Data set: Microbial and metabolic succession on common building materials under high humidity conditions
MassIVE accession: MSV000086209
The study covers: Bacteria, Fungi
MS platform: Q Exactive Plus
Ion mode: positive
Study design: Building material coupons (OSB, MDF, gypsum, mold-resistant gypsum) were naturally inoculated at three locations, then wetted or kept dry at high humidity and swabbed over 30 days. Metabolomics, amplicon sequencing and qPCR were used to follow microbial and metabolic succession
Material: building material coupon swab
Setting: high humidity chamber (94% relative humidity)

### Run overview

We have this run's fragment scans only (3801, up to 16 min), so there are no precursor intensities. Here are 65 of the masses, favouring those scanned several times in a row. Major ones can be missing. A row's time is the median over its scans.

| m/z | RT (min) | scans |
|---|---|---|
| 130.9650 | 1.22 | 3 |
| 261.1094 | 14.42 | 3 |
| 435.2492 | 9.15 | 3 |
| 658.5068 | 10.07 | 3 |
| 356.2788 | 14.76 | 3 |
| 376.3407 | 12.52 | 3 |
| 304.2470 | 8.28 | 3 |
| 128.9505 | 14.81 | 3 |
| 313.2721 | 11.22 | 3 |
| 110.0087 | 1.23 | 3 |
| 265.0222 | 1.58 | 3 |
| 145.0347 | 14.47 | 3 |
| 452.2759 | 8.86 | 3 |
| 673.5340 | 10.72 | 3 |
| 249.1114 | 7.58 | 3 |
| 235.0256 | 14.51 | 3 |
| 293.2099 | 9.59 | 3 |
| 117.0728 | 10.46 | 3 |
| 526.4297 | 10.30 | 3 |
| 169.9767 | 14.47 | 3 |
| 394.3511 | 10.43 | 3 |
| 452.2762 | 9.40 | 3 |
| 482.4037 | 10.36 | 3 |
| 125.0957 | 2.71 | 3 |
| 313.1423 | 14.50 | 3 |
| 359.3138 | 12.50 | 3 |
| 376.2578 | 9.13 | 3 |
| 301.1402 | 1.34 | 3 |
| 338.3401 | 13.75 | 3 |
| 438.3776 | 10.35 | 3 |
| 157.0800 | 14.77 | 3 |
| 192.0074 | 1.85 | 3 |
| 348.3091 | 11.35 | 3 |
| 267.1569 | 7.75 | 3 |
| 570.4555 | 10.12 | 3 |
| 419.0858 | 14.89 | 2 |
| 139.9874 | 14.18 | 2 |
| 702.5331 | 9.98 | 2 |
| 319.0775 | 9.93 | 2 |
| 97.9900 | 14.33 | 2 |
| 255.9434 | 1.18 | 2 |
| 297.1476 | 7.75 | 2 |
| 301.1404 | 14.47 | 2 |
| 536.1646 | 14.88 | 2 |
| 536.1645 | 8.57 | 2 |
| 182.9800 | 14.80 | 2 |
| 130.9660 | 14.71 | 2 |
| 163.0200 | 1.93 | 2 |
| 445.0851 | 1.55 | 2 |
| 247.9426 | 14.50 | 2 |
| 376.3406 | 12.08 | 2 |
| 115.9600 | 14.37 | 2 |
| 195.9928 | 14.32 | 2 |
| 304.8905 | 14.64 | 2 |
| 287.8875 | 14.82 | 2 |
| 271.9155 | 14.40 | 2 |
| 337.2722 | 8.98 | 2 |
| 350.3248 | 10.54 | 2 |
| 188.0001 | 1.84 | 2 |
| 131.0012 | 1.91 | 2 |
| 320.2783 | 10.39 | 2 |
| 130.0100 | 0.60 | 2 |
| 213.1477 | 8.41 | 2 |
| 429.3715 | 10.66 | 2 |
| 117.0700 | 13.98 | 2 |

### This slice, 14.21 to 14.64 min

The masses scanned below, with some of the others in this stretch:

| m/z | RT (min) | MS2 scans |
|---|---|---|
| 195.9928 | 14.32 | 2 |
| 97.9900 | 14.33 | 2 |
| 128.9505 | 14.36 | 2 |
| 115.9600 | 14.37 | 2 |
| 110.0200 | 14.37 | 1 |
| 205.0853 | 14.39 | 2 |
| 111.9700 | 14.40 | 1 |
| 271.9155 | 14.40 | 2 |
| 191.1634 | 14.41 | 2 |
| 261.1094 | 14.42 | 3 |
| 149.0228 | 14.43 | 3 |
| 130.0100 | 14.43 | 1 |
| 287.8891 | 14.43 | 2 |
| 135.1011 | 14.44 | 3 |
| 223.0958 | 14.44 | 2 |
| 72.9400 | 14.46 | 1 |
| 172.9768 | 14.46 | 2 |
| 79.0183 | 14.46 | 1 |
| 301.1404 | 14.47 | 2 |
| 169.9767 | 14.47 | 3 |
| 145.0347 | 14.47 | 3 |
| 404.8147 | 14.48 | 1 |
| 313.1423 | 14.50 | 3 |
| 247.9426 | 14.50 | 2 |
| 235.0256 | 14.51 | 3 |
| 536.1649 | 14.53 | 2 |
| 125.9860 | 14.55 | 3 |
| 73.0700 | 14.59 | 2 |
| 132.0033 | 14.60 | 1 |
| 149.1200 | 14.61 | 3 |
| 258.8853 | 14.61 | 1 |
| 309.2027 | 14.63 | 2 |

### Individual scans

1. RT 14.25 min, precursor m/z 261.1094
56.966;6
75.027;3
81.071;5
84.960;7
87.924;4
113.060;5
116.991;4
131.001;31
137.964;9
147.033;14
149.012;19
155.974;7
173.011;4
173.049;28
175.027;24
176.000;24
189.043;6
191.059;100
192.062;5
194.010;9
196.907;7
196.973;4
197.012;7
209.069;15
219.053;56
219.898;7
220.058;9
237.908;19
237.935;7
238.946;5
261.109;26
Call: Composition C13H18NaO4+; not identified further. This ion alone may not settle the call. Much of the strong signal is not assigned to this ion.

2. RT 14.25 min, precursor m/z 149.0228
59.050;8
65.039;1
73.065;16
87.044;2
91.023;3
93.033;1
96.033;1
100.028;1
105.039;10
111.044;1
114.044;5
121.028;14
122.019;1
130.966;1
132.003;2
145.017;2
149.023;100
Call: Composition C8H5O3+; not identified further.

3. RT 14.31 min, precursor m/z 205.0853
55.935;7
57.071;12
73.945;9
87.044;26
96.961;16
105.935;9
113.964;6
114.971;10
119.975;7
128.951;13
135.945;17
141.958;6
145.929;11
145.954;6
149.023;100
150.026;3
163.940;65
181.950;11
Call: [M+H-H2O]+ of C12H14O4; a weak lead is Monobutyl phthalate, CCCCOC(=O)c1ccccc1C(=O)O or something close to it. Much of the strong signal is not assigned to this ion.

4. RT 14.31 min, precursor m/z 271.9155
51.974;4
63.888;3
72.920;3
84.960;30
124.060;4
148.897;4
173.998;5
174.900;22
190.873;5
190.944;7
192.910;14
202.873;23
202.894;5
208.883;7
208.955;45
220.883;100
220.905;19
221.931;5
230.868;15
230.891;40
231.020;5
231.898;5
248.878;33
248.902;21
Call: Reads as inorganic or metal-containing ion.

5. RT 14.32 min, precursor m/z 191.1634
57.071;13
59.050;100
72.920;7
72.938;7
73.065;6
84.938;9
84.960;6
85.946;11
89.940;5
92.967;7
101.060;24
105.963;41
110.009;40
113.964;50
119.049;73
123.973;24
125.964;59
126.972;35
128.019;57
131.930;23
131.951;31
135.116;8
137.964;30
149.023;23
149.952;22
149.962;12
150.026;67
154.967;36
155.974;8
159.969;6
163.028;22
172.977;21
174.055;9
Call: Composition C10H23O3+; not identified further. This scan alone may not settle the call. Much of the strong signal is not assigned to this ion.

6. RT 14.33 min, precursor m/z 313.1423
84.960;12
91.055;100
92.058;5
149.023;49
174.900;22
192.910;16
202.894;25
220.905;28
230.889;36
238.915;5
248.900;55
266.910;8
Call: [M+H]+ of C19H20O4; a weak lead is Benzyl butyl phthalate, CCCCOC(=O)c1ccccc1C(=O)OCc1ccccc1 or something close to it. Much of the strong signal is not assigned to this ion.

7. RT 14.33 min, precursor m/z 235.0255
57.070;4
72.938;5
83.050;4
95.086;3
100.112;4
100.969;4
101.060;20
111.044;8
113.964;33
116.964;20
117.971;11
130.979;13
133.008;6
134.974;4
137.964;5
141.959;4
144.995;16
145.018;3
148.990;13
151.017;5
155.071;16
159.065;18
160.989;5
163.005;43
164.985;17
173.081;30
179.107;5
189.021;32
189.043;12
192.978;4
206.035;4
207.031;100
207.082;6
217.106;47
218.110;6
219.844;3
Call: Likely iron adduct ion: FeC7H15O5+.

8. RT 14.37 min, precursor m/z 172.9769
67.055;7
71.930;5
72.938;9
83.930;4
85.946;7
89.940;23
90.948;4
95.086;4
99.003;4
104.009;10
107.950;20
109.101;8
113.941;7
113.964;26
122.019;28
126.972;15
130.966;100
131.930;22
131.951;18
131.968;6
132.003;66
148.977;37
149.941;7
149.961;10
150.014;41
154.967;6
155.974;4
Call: Reads as inorganic or metal-containing ion.

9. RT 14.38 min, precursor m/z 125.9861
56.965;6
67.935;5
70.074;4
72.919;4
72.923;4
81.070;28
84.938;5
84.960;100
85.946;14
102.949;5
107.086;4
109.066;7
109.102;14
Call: Reads as inorganic or metal-containing ion.

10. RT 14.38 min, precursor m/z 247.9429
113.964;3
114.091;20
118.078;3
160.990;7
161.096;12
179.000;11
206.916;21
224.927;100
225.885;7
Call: Likely iron adduct ion: FeC6H8O5S+.

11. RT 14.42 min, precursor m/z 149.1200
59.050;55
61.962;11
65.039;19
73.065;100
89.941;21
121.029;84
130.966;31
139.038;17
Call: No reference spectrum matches. No formula scored well.

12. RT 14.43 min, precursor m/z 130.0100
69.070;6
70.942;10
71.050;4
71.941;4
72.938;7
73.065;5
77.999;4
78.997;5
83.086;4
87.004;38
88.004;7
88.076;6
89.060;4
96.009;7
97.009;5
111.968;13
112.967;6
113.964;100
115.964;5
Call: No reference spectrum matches. No formula scored well. Mass differences fit HNCO to 87.004.

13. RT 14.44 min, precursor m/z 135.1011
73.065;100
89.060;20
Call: [M+H]+ of C6H14O3, probably 2-(2-Ethoxyethoxy)ethanol, CCOCCOCCO. Class: Organooxygen compounds.
Candidates for C6H14O3 [M+H]+, with the chance of each:
  2-(2-Ethoxyethoxy)ethanol, CCOCCOCCO, p=80%
  not listed, p=20%
Assigned peaks:
  73.065: C4H9O+ (piece *CCOCC)
  89.060: C4H9O2+ (C2H6O lost)

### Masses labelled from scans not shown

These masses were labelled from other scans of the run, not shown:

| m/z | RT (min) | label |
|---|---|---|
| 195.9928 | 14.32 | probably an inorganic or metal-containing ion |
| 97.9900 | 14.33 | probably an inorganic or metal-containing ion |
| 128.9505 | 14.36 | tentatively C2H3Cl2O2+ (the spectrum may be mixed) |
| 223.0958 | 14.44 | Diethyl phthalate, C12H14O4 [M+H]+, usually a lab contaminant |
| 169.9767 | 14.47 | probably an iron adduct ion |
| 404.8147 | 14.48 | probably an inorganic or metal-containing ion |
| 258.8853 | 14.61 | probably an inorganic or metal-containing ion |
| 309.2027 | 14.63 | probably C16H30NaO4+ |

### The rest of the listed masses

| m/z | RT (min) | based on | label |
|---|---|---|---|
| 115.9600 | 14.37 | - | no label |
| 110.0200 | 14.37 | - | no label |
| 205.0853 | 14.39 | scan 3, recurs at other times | tentatively Monobutyl phthalate or an isomer, C12H14O4 [M+H-H2O]+ (the spectrum may be mixed), usually a lab contaminant (perhaps background, or a peak's tail) |
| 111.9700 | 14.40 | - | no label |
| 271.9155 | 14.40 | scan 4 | probably an inorganic or metal-containing ion |
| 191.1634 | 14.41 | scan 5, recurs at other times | probably C10H23O3+ (the spectrum may be mixed) (perhaps background, or a peak's tail) |
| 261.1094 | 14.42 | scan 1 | probably C13H18NaO4+ (the spectrum may be mixed) |
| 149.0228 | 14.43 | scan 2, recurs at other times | probably C8H5O3+ (perhaps background, or a peak's tail) |
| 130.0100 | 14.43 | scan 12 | no label |
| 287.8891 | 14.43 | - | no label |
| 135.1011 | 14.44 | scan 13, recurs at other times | likely 2-(2-Ethoxyethoxy)ethanol, C6H14O3 [M+H]+, usually a lab contaminant (perhaps background, or a peak's tail) |
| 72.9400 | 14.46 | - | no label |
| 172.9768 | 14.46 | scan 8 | probably an inorganic or metal-containing ion |
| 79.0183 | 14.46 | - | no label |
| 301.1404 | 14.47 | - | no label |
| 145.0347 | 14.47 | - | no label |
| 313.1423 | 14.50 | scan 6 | tentatively Benzyl butyl phthalate or an isomer, C19H20O4 [M+H]+ (the spectrum may be mixed), usually a lab contaminant |
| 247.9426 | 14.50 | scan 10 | probably an iron adduct ion |
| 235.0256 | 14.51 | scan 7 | probably an iron adduct ion |
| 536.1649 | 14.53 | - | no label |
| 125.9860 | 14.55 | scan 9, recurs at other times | probably an inorganic or metal-containing ion (perhaps background, or a peak's tail) |
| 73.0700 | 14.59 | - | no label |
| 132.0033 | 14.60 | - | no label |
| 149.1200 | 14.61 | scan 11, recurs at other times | no label (perhaps background, or a peak's tail) |